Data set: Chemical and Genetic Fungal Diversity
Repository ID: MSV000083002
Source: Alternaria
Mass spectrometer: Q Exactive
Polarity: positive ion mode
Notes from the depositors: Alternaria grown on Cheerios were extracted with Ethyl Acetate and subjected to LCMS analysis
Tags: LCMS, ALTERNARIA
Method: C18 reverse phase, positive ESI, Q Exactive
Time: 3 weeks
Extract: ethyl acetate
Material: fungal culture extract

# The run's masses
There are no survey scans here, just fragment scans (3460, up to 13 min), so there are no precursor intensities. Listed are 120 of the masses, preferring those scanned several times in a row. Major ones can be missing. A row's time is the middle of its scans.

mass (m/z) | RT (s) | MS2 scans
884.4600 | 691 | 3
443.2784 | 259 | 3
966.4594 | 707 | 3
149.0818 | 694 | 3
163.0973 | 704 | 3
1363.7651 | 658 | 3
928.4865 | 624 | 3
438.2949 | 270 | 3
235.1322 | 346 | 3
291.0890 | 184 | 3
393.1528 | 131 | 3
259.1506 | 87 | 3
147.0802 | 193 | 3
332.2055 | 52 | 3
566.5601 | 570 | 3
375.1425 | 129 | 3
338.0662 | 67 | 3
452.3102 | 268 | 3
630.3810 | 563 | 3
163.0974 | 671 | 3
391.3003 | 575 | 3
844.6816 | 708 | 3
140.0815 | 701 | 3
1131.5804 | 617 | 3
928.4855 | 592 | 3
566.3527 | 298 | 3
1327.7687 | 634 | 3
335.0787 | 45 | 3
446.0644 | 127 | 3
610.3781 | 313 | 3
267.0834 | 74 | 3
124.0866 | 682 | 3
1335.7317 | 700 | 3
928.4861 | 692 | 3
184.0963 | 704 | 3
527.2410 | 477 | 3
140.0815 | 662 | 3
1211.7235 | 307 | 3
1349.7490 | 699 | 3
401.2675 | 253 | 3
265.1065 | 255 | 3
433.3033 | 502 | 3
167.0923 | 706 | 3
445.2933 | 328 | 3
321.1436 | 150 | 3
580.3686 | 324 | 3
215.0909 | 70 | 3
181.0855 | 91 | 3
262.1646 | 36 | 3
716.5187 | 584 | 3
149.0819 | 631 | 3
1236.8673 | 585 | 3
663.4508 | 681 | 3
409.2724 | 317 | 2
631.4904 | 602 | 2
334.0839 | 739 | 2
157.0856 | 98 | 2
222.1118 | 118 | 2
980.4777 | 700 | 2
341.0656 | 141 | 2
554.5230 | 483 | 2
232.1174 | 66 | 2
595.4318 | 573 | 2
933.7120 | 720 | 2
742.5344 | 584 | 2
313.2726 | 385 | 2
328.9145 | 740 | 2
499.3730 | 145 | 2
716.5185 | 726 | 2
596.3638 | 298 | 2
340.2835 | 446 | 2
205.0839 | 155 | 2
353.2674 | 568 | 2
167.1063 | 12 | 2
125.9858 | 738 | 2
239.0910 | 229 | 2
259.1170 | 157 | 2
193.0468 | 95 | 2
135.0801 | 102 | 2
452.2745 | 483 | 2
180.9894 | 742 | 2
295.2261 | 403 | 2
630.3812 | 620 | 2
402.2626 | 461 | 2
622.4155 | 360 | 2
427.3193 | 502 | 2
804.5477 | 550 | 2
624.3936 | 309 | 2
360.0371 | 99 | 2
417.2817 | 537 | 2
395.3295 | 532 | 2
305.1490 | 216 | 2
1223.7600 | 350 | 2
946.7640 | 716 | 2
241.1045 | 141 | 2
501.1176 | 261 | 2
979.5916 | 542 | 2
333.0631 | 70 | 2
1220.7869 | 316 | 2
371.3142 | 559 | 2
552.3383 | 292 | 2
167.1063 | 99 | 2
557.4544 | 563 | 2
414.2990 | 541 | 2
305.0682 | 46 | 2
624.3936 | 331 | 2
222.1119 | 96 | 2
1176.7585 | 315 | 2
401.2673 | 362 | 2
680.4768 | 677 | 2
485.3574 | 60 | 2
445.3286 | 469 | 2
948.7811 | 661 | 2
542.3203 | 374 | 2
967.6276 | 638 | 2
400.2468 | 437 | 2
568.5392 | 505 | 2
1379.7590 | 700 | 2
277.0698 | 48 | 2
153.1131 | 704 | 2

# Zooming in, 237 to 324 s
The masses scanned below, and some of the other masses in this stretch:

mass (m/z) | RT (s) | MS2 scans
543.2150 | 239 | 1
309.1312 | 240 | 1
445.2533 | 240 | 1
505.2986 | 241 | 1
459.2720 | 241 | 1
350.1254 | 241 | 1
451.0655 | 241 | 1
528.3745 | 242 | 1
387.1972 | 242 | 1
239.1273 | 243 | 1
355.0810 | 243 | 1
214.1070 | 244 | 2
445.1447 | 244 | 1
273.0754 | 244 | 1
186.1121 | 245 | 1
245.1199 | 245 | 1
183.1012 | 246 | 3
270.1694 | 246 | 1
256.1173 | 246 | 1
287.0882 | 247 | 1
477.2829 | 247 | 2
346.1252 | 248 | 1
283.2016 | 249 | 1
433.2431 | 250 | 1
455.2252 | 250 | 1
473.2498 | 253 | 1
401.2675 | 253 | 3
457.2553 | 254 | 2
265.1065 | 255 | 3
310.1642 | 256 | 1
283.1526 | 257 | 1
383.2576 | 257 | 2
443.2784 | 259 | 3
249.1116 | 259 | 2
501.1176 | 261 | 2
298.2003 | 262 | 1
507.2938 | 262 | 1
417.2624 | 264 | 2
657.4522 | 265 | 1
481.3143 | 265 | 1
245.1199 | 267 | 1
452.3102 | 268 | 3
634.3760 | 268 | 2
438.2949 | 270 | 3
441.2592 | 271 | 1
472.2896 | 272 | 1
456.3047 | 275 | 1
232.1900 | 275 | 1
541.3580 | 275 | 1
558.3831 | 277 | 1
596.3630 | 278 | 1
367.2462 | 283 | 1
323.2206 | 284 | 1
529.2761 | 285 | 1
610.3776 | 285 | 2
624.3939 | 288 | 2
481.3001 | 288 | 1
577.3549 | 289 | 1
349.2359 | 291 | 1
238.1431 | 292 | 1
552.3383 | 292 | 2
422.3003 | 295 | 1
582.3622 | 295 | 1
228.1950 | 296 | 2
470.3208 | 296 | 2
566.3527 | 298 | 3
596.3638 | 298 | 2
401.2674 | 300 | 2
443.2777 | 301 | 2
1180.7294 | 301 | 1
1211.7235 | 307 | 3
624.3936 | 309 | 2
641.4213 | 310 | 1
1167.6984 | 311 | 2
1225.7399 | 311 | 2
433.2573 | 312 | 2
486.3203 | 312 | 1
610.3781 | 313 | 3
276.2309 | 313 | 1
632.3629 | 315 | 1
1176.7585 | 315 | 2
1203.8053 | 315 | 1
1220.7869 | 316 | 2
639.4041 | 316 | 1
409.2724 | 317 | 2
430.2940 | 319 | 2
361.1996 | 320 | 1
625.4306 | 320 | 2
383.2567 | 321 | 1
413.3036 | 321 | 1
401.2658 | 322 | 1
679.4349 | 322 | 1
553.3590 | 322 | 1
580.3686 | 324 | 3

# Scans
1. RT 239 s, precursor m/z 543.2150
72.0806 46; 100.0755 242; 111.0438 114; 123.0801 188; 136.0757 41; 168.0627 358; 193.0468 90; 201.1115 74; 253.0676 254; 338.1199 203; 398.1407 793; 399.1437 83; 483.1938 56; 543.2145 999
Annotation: Best ion formula, uncertain: C22H36N2NaO12+. This ion alone may not settle the call.
Fragment ions:
- 543.2145 = C22H36N2NaO12+ (precursor)
- 483.1938 = C20H32N2NaO10+ (C2H4O2 lost)
- 398.1407 = C16H25NNaO9+
- 338.1199 = C14H21NNaO7+
- 253.0676 = C10H14NaO6+
- 201.1115 = C10H17O4+
- 193.0468 = C8H10NaO4+
- 168.0627 = C6H11NNaO3+
- 136.0757 = C8H10NO+
- 123.0801 = C8H11O+
- 111.0438 = C6H7O2+
- 100.0755 = C5H10NO+
- 72.0806 = C4H10N+

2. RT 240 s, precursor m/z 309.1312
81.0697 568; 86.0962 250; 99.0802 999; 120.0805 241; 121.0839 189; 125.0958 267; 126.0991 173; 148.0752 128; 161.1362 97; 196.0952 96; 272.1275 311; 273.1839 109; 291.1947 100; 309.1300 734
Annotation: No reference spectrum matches. No confident formula. Small ions: 125.0958 C8H13O+, 120.0805 C8H10N+, 99.0802 C6H11O+, 86.0962 C5H12N+, 81.0697 C6H9+.

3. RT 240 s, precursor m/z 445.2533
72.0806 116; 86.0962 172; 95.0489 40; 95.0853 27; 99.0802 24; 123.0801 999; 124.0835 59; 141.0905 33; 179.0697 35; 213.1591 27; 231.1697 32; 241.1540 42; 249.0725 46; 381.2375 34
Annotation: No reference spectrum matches. Candidate ion formulas, none certain: C21H37N2O8+, score 0.37. Small ions: 123.0801 C8H11O+, 86.0962 C5H12N+, 72.0806 C4H10N+.

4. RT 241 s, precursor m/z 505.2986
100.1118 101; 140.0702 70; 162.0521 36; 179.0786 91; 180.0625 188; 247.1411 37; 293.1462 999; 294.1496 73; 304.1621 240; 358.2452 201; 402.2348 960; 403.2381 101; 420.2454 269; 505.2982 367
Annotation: Ion C24H42N4NaO6+, likely [M+Na]+ of C24H42N4O6; structure open.
Possible structures for C24H42N4O6 [M+Na]+ (probability):
- CCC(C)C(NC(=O)C1CCCN1C(C)=O)C(=O)N(C)C(C(=O)N(C)C(C)C(=O)O)C(C)CC (in silico), p=0.13
- not listed, p=0.87
Fragment ions:
- 505.2982 = C24H42N4NaO6+ (precursor)
- 420.2454 = C20H35N3NaO5+ (C4H7NO lost)
- 402.2348 = C20H33N3NaO4+
- 358.2452 = C19H33N3NaO2+
- 304.1621 = C14H23N3NaO3+
- 293.1462 = C13H22N2NaO4+
- 180.0625 = C7H11NNaO3+
- 179.0786 = C7H12N2NaO2+
- 140.0702 = C7H10NO2+
- 100.1118 = C6H14N+

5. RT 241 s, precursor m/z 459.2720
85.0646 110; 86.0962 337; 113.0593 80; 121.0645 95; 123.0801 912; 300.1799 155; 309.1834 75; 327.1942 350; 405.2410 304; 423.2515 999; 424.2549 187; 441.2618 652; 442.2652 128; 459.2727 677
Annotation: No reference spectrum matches. No confident formula. Neutral losses: H2O to 441.2618, 2 H2O to 423.2515, 3 H2O to 405.2410. Small ions: 123.0801 C8H11O+, 121.0645 C8H9O+, 113.0593 C6H9O2+, 86.0962 C5H12N+, 85.0646 C5H9O+.

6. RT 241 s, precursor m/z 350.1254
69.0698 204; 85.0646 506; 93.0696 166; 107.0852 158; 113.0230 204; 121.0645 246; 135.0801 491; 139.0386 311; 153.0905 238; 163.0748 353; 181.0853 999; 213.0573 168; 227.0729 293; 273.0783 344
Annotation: Ion C14H24NO7S+, likely [M+NH4]+ of C14H20O7S; structure open.
Fragment ions:
- 273.0783 = C12H17O5S+ (C2H7NO2 lost)
- 227.0729 = C11H15O3S+
- 213.0573 = C10H13O3S+
- 181.0853 = C10H13O3+
- 163.0748 = C10H11O2+
- 153.0905 = C9H13O2+
- 139.0386 = C7H7O3+
- 135.0801 = C9H11O+
- 121.0645 = C8H9O+
- 113.0230 = C5H5O3+
- 107.0852 = C8H11+
- 93.0696 = C7H9+
- 85.0646 = C5H9O+
- 69.0698 = C5H9+

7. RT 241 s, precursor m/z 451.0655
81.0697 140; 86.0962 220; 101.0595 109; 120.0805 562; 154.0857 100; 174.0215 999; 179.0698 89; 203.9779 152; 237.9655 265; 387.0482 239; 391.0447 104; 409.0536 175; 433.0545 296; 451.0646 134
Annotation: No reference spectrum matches. No confident formula. Neutral losses: H2O to 433.0545, C2H4O2 to 391.0447. Small ions: 154.0857 C8H12NO2+, 120.0805 C8H10N+, 101.0595 C5H9O2+, 86.0962 C5H12N+, 81.0697 C6H9+.

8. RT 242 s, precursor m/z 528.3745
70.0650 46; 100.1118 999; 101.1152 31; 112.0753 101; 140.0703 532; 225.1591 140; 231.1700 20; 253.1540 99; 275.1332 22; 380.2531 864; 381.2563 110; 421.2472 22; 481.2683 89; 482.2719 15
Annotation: Best ion formula, uncertain: C26H50N5O6+.
Fragment ions:
- 380.2531 = C20H34N3O4+
- 253.1540 = C13H21N2O3+
- 225.1591 = C12H21N2O2+
- 140.0703 = C7H10NO2+
- 112.0753 = C6H10NO+
- 100.1118 = C6H14N+
- 70.0650 = C4H8N+

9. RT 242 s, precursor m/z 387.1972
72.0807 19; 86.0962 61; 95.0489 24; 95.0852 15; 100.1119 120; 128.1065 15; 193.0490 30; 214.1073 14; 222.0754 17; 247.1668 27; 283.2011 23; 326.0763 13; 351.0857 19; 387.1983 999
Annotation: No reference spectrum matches. No confident formula. Small ions: 128.1065 C7H14NO+, 100.1119 C6H14N+, 95.0852 C7H11+, 95.0489 C6H7O+, 86.0962 C5H12N+, 72.0807 C4H10N+.

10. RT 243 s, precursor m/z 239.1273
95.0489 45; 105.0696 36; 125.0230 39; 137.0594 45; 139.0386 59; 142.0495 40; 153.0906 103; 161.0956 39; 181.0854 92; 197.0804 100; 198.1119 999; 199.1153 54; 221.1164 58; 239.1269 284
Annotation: Ion C13H19O4+, likely [M+H]+ of C13H18O4; structure open. Much of the strong signal is not assigned to this ion.

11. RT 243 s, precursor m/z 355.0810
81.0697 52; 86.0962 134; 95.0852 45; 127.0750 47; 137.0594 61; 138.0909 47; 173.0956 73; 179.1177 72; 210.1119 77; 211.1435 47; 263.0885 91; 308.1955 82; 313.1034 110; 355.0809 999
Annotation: Appears at about the same time as scan 6, and the two masses fit one molecule, C14H20O7S, as [M+NH4]+ there and [M+Na]+ here. From this scan alone: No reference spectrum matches. No confident formula. Small ions: 138.0909 C8H12NO+, 137.0594 C8H9O2+, 127.0750 C7H11O2+, 95.0852 C7H11+, 86.0962 C5H12N+, 81.0697 C6H9+.

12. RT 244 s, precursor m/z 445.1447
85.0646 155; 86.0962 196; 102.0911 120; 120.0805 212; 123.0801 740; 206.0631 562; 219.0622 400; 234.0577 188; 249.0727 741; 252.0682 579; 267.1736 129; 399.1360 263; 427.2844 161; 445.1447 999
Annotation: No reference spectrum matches. No confident formula. Small ions: 123.0801 C8H11O+, 120.0805 C8H10N+, 102.0911 C5H12NO+, 86.0962 C5H12N+, 85.0646 C5H9O+.

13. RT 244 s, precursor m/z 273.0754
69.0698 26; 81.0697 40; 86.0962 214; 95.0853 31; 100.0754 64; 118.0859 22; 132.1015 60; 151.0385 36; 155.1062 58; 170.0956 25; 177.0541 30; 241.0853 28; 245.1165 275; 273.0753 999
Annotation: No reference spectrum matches. No confident formula. Small ions: 132.1015 C6H14NO2+, 118.0859 C5H12NO2+, 100.0754 C5H10NO+, 86.0962 C5H12N+, 69.0698 C5H9+.

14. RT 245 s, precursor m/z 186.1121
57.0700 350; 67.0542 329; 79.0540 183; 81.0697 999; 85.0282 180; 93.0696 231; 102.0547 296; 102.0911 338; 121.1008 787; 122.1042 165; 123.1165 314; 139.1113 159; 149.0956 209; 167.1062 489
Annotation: Ion C9H16NO3+, likely [M+H]+ of C9H15NO3; structure open. A better scan would help confirm this.
Possible structures for C9H15NO3 [M+H]+ (probability):
- CC(=O)CC(=O)NC(=O)CC(C)C (in silico), p=0.06
- 2-methyl-N-(3-oxobutanoyl)butanamide, CCC(C)C(=O)NC(=O)CC(C)=O, p=0.05
- N-(3-oxobutanoyl)pentanamide, CCCCC(=O)NC(=O)CC(C)=O, p=0.04
- not listed, p=0.85
Fragment ions:
- 102.0911 = C5H12NO+ (C4H4O2 lost)
- 102.0547 = C4H8NO2+ (C5H8O lost)
- 93.0696 = C7H9+ (C2H7NO3 lost)
- 85.0282 = C4H5O2+
- 81.0697 = C6H9+
- 79.0540 = C6H7+
- 67.0542 = C5H7+
- 57.0700 = C4H9+

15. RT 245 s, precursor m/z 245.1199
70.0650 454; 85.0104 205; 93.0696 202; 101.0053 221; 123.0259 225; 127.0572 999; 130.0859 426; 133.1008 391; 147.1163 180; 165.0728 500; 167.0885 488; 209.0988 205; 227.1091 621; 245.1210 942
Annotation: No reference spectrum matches. No confident formula. Neutral losses: H2O to 227.1091, 2 H2O to 209.0988. Small ions: 93.0696 C7H9+.

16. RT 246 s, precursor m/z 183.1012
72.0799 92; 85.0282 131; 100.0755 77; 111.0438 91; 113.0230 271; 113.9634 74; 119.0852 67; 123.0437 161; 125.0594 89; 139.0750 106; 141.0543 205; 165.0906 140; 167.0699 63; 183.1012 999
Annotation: Ion C10H15O3+, likely [M+H]+ of C10H14O3; structure open.
Fragment ions:
- 183.1012 = C10H15O3+ (precursor)
- 167.0699 = C9H11O3+ (CH4 lost)
- 165.0906 = C10H13O2+ (H2O lost)
- 141.0543 = C7H9O3+ (C3H6 lost)
- 139.0750 = C8H11O2+ (C2H4O lost)
- 125.0594 = C7H9O2+ (C3H6O lost)
- 123.0437 = C7H7O2+ (C3H8O lost)
- 119.0852 = C9H11+ (CH2O2 + H2O lost)
- 113.0230 = C5H5O3+ (C5H10 lost)
- 111.0438 = C6H7O2+ (C4H8O lost)
- 85.0282 = C4H5O2+ (C6H10O lost)

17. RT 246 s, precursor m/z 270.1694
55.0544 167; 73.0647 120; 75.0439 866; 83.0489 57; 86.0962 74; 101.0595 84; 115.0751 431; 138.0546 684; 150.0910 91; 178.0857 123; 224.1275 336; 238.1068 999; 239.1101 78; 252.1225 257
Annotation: Best ion formula, uncertain: C14H24NO4+. A better scan would help confirm this.
Fragment ions:
- 224.1275 = C12H18NO3+ (C2H6O lost)
- 150.0910 = C9H12NO+
- 115.0751 = C6H11O2+
- 101.0595 = C5H9O2+
- 83.0489 = C5H7O+
- 75.0439 = C3H7O2+
- 73.0647 = C4H9O+
- 55.0544 = C4H7+

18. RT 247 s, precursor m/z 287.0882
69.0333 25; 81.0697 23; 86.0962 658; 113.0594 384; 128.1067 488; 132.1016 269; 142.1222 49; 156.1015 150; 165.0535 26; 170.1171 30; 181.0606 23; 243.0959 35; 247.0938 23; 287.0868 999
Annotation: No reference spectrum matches. No confident formula. Small ions: 156.1015 C8H14NO2+, 142.1222 C8H16NO+, 132.1016 C6H14NO2+, 128.1067 C7H14NO+, 113.0594 C6H9O2+, 86.0962 C5H12N+.

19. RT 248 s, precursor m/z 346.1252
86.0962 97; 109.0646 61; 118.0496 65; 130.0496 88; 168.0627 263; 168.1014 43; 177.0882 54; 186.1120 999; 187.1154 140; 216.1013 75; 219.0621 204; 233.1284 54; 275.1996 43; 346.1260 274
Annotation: Ion C16H21NNaO6+, likely [M+Na]+ of C16H21NO6; structure open.
Fragment ions:
- 346.1260 = C16H21NNaO6+ (precursor)
- 219.0621 = C10H12NaO4+
- 216.1013 = C13H14NO2+
- 186.1120 = C9H16NO3+
- 177.0882 = C9H14NaO2+
- 168.1014 = C9H14NO2+
- 168.0627 = C6H11NNaO3+
- 130.0496 = C5H8NO3+
- 118.0496 = C4H8NO3+
- 109.0646 = C7H9O+
- 86.0962 = C5H12N+

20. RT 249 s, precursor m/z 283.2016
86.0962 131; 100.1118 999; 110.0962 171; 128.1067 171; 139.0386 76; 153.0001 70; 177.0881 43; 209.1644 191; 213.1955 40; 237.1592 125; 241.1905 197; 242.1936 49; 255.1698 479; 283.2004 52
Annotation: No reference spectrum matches. Candidate ion formulas, none certain: C15H27N2O3+, score 0.08. Neutral losses: C2H4 to 255.1698, C2H2O to 241.1905, C2H6O to 237.1592. Small ions: 139.0386 C7H7O3+, 128.1067 C7H14NO+, 110.0962 C7H12N+, 100.1118 C6H14N+, 86.0962 C5H12N+.

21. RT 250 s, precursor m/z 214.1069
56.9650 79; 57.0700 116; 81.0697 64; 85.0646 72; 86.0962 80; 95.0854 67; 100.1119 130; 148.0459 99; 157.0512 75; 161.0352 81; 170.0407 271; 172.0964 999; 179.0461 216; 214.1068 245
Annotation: Ion C10H16NO4+, likely [M+H]+ of C10H15NO4; structure open.
Fragment ions:
- 214.1068 = C10H16NO4+ (precursor)
- 172.0964 = C8H14NO3+ (C2H2O lost)
- 100.1119 = C6H14N+
- 95.0854 = C7H11+
- 86.0962 = C5H12N+
- 85.0646 = C5H9O+
- 81.0697 = C6H9+
- 57.0700 = C4H9+

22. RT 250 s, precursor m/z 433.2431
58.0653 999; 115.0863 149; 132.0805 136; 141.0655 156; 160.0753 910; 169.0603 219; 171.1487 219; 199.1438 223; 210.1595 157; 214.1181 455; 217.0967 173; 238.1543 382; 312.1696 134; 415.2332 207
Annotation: Tentatively CC(C)CC1NC(=O)C(C)N(C)C(=O)CNC(=O)C(C(O)c2ccccc2)N(C)C1=O or a related isomer (C22H32N4O5, [M+H]+). Class: Carboxylic acids and derivatives.
Fragment ions:
- 415.2332 = C22H31N4O4+ (H2O lost)
- 312.1696 = C18H22N3O2+
- 238.1543 = C12H20N3O2+
- 217.0967 = C12H13N2O2+
- 214.1181 = C9H16N3O3+
- 210.1595 = C11H20N3O+
- 199.1438 = C10H19N2O2+
- 171.1487 = C9H19N2O+
- 169.0603 = C7H9N2O3+
- 160.0753 = C10H10NO+
- 141.0655 = C6H9N2O2+
- 132.0805 = C9H10N+
- 115.0863 = C5H11N2O+
- 58.0653 = C3H8N+

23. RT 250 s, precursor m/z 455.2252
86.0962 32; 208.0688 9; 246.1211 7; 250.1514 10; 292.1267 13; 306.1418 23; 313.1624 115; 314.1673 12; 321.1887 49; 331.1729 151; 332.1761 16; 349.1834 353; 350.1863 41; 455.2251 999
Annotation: Comes out with scan 22, and together they fit one molecule, C22H32N4O5, as [M+H]+ there and [M+Na]+ here. Tentatively CC(C)CC1NC(=O)C(C)N(C)C(=O)CNC(=O)C(C(O)c2ccccc2)N(C)C1=O or a related isomer (C22H32N4O5, [M+Na]+).
Fragment ions:
- 455.2251 = C22H32N4NaO5+ (precursor)
- 349.1834 = C15H26N4NaO4+
- 331.1729 = C15H24N4NaO3+
- 321.1887 = C14H26N4NaO3+
- 313.1624 = C15H22N4NaO2+
- 306.1418 = C13H21N3NaO4+
- 86.0962 = C5H12N+

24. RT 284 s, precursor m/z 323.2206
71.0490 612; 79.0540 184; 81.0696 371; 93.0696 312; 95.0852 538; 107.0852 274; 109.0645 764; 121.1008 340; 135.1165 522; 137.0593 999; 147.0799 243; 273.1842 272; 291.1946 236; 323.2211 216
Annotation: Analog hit: 5-(1,2,4a,5-tetramethyl-7-oxo-3,4,8,8a-tetrahydro-2H-naphthalen-1-yl)-3-methylpentanoic acid | CC1=CC(=O)CC2C1(C)CCC(C)C2(C)CCC(C)CC(=O)O | [M+H]+ | delta +1.9793 | +O -CH2. So [M+H]+ of C19H30O4. Treat the relationship as a lead only.
Fragment ions:
- 323.2211 = C19H31O4+ (precursor)
- 147.0799 = C10H11O+
- 137.0593 = C8H9O2+
- 135.1165 = C10H15+
- 121.1008 = C9H13+
- 109.0645 = C7H9O+
- 107.0852 = C8H11+
- 95.0852 = C7H11+
- 93.0696 = C7H9+
- 81.0696 = C6H9+
- 79.0540 = C6H7+
- 71.0490 = C4H7O+

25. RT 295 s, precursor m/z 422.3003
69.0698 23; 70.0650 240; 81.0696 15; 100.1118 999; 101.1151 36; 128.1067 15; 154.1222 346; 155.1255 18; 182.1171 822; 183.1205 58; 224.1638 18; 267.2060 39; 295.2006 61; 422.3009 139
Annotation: Best ion formula, uncertain: C23H40N3O4+.
Fragment ions:
- 422.3009 = C23H40N3O4+ (precursor)
- 295.2006 = C16H27N2O3+
- 182.1171 = C10H16NO2+
- 154.1222 = C9H16NO+
- 100.1118 = C6H14N+
- 70.0650 = C4H8N+

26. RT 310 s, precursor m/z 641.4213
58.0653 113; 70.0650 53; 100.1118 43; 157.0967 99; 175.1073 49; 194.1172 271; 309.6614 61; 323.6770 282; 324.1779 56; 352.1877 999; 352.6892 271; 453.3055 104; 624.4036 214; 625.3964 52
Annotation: Best ion formula, uncertain: C31H57N6O8+. This ion alone may not settle the call.
Fragment ions:
- 453.3055 = C23H41N4O5+
- 194.1172 = C11H16NO2+
- 175.1073 = C7H15N2O3+
- 157.0967 = C7H13N2O2+
- 100.1118 = C6H14N+
- 70.0650 = C4H8N+
- 58.0653 = C3H8N+

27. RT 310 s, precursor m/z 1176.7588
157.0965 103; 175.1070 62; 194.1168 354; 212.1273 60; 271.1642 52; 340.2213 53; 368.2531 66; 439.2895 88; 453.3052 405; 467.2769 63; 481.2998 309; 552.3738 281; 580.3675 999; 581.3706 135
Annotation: The ion is C58H102N11O14+. This ion alone may not settle the call. Much of the strong signal is not assigned to this ion.

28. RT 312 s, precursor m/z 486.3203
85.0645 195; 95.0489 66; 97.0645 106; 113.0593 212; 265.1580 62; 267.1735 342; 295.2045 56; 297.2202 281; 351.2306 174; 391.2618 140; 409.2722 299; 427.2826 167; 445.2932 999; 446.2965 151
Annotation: The ion is C29H44NO5+. This ion alone may not settle the call.
Fragment ions:
- 445.2932 = C27H41O5+ (C2H3N lost)
- 427.2826 = C27H39O4+ (C2H5NO lost)
- 409.2722 = C27H37O3+ (C2H7NO2 lost)
- 391.2618 = C27H35O2+
- 351.2306 = C24H31O2+
- 297.2202 = C21H29O+
- 295.2045 = C21H27O+
- 267.1735 = C19H23O+
- 265.1580 = C19H21O+
- 113.0593 = C6H9O2+
- 97.0645 = C6H9O+
- 95.0489 = C6H7O+
- 85.0645 = C5H9O+

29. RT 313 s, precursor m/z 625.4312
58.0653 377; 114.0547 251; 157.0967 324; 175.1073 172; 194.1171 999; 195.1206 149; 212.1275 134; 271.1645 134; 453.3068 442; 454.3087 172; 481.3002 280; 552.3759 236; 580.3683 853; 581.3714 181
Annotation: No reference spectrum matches. No confident formula. Small ions: 157.0967 C7H13N2O2+, 114.0547 C5H8NO2+, 58.0653 C3H8N+.

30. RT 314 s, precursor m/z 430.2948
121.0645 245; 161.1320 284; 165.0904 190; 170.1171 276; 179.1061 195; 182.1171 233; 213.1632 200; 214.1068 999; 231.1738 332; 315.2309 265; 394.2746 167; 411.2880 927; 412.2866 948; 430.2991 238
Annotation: Tentatively CCC(C)c1c(O)c(C(=O)C2C3C(C)CC(C)CC3C=CC2C2(C)OC2C)c(O)n1C (C26H39NO4, [M+H]+).
Possible structures for C26H39NO4 [M+H]+ (probability):
- CCC(C)c1c(O)c(C(=O)C2C3C(C)CC(C)CC3C=CC2C2(C)OC2C)c(O)n1C, p=0.53
- C=C(C(C)O)C1C=CC2CC(C)CC(C)C2C1C(O)=C1C(=O)C(C(C)CC)N(C)C1=O, p=0.06
- CC1=CC2CC(C)CC(C)C2C(C(=O)C2=C(O)C(C(C)C)N(C)C2=O)C1C1(C)OC1C, p=0.05
- CC(C)CC1C(=O)C(=C(O)C2C3C(C)CC(C)CC3C=CC2C2(C)OC2C)C(=O)N1C, p=0.03
- not listed, p=0.33
Fragment ions:
- 430.2991 = C26H40NO4+ (precursor)
- 315.2309 = C21H31O2+
- 231.1738 = C16H23O+
- 214.1068 = C10H16NO4+
- 213.1632 = C16H21+
- 182.1171 = C10H16NO2+
- 179.1061 = C11H15O2+
- 170.1171 = C9H16NO2+
- 165.0904 = C10H13O2+
- 161.1320 = C12H17+
- 121.0645 = C8H9O+

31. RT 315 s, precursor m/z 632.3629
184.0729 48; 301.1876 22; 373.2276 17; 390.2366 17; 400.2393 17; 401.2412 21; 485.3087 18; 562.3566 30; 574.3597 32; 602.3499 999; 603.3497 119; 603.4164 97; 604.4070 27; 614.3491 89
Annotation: Ion C30H51N5NaO8+, likely [M+Na]+ of C30H51N5O8; structure open. Class: Peptidomimetics.
Fragment ions:
- 614.3491 = C30H49N5NaO7+ (H2O lost)
- 602.3499 = C29H49N5NaO7+ (CH2O lost)

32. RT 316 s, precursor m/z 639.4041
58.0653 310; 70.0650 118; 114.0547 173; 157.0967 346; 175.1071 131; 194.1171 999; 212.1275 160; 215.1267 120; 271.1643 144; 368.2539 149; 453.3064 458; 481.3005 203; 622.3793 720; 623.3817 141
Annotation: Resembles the [M+NH4]+ spectrum of Destruxin B (CCC(C)C1NC(=O)C2CCCN2C(=O)C(CC(C)C)OC(=O)CCNC(=O)C(C)N(C)C(=O)C(C(C)C)N(C)C1=O, m/z 611.4127); the precursor differs by +CO. Ion C31H55N6O8+, neutral C31H51N5O8. The link is tentative.
Fragment ions:
- 622.3793 = C31H52N5O8+ (NH3 lost)
- 481.3005 = C24H41N4O6+
- 453.3064 = C23H41N4O5+
- 368.2539 = C19H34N3O4+
- 271.1643 = C13H23N2O4+
- 212.1275 = C11H18NO3+
- 194.1171 = C11H16NO2+
- 175.1071 = C7H15N2O3+
- 157.0967 = C7H13N2O2+
- 114.0547 = C5H8NO2+
- 70.0650 = C4H8N+
- 58.0653 = C3H8N+

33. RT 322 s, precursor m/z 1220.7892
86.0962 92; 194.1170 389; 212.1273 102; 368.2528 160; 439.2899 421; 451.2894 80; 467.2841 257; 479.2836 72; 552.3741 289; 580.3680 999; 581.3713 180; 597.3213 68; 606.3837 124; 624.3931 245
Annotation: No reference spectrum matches. No confident formula. Small ions: 86.0962 C5H12N+.

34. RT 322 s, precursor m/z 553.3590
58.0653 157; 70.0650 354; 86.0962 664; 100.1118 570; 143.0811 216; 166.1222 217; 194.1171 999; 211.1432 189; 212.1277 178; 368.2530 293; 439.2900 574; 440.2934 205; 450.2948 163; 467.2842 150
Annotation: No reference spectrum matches. Candidate ion formulas, none certain: C28H49N4O7+, score 0.21. Small ions: 166.1222 C10H16NO+, 143.0811 C6H11N2O2+, 100.1118 C6H14N+, 86.0962 C5H12N+, 70.0650 C4H8N+, 58.0653 C3H8N+.

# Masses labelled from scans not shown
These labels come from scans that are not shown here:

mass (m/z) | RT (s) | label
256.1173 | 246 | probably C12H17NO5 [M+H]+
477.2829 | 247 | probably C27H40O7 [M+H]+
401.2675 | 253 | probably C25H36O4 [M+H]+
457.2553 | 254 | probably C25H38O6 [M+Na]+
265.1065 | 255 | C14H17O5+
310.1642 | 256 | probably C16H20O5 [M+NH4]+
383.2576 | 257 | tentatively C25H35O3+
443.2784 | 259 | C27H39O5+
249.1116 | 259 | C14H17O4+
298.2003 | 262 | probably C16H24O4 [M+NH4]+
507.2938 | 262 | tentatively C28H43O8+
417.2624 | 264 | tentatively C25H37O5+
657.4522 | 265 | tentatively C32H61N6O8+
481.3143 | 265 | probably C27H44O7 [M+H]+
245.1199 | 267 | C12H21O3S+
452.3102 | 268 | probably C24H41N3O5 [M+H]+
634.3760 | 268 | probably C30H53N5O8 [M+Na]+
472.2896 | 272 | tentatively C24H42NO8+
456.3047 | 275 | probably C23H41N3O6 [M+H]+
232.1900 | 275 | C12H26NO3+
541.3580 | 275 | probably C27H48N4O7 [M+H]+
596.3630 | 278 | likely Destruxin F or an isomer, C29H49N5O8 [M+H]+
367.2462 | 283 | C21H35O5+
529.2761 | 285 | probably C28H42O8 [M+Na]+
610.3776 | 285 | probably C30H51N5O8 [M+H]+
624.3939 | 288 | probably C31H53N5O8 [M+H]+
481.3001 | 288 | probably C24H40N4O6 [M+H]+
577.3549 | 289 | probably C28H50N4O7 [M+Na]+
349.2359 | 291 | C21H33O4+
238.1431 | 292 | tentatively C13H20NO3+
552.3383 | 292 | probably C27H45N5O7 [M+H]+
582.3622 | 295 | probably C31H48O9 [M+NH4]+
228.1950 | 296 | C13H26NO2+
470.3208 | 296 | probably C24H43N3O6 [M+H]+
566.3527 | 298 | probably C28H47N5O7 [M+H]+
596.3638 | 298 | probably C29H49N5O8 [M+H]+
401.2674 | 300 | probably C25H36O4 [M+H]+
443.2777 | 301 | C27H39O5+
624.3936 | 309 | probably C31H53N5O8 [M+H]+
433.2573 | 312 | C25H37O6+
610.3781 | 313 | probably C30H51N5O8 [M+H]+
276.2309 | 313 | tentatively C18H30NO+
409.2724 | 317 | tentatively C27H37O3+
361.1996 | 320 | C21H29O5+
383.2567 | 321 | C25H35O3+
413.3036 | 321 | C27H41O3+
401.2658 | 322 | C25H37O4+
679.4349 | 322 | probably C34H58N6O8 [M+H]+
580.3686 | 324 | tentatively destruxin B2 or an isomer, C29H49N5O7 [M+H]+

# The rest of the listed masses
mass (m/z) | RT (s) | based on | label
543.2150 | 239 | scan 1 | tentatively C22H36N2NaO12+
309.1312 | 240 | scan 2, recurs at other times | unknown (perhaps background, or a peak's tail)
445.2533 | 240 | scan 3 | unknown
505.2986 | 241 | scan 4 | probably C24H42N4O6 [M+Na]+
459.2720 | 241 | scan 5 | unknown
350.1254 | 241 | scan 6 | probably C14H20O7S [M+NH4]+
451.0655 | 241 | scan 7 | unknown
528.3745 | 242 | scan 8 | tentatively C26H50N5O6+
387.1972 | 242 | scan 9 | unknown
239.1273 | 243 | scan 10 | probably C13H18O4 [M+H]+ (the spectrum may be mixed)
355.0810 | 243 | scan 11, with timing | probably [M+Na]+ of the molecule that gives 350.1254 (C14H20O7S)
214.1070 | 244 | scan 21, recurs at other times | probably C10H15NO4 [M+H]+ (perhaps background, or a peak's tail)
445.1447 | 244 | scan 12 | unknown
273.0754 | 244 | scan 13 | unknown
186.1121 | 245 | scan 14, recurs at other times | probably C9H15NO3 [M+H]+ (perhaps background, or a peak's tail)
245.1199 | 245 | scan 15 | unknown
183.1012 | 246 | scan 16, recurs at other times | probably C10H14O3 [M+H]+ (perhaps background, or a peak's tail)
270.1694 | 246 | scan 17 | tentatively C14H24NO4+
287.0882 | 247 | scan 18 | unknown
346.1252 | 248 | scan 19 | probably C16H21NO6 [M+Na]+
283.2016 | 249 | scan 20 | unknown
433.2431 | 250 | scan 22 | tentatively CC(C)CC1NC(=O)C(C)N(C)C(=O)CNC(=O)C(C(O)c2ccccc2)N(C)C1=O or an isomer, C22H32N4O5 [M+H]+
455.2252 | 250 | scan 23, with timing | probably [M+Na]+ of the molecule that gives 433.2431 (C22H32N4O5)
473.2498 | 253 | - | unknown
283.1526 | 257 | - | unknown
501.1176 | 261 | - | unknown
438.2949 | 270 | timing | probably [M+H-H2O]+ of the molecule that gives 456.3047 (C23H41N3O6)
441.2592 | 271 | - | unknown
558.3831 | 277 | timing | probably [M+NH4]+ of the molecule that gives 541.3580 (C27H48N4O7)
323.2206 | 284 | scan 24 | probably C19H30O4 [M+H]+
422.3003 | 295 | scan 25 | tentatively C23H40N3O4+
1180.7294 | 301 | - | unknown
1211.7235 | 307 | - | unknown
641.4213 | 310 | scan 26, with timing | probably [M+NH4]+ of the molecule that gives 624.3936 (C31H53N5O8)
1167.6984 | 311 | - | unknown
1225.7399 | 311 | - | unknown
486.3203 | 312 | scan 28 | probably C29H44NO5+
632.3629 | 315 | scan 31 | probably C30H51N5O8 [M+Na]+
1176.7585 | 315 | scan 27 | probably C58H102N11O14+ (the spectrum may be mixed)
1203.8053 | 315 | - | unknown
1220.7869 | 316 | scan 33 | unknown
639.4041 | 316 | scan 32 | probably C31H51N5O8 [M+NH4]+
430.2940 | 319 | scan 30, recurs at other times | tentatively CCC(C)c1c(O)c(C(=O)C2C3C(C)CC(C)CC3C=CC2C2(C)OC2C)c(O)n1C, C26H39NO4 [M+H]+ (perhaps background, or a peak's tail)
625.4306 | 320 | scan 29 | unknown
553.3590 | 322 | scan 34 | unknown

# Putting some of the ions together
- At 241 s, 2 masses probably come from one molecule, C14H20O7S: 350.1254 [M+NH4]+ and 355.0810 [M+Na]+.
- At 250 s, 2 masses probably come from one molecule, tentatively CC(C)CC1NC(=O)C(C)N(C)C(=O)CNC(=O)C(C(O)c2ccccc2)N(C)C1=O or an isomer (C22H32N4O5): 433.2431 [M+H]+ and 455.2252 [M+Na]+.
- At 275 s, 2 masses probably come from one molecule, C23H41N3O6: 456.3047 [M+H]+ and 438.2949 [M+H-H2O]+.
- At 275 s, 2 masses probably come from one molecule, C27H48N4O7: 541.3580 [M+H]+ and 558.3831 [M+NH4]+.
- At 309 s, 2 masses probably come from one molecule, C31H53N5O8: 624.3936 [M+H]+ and 641.4213 [M+NH4]+.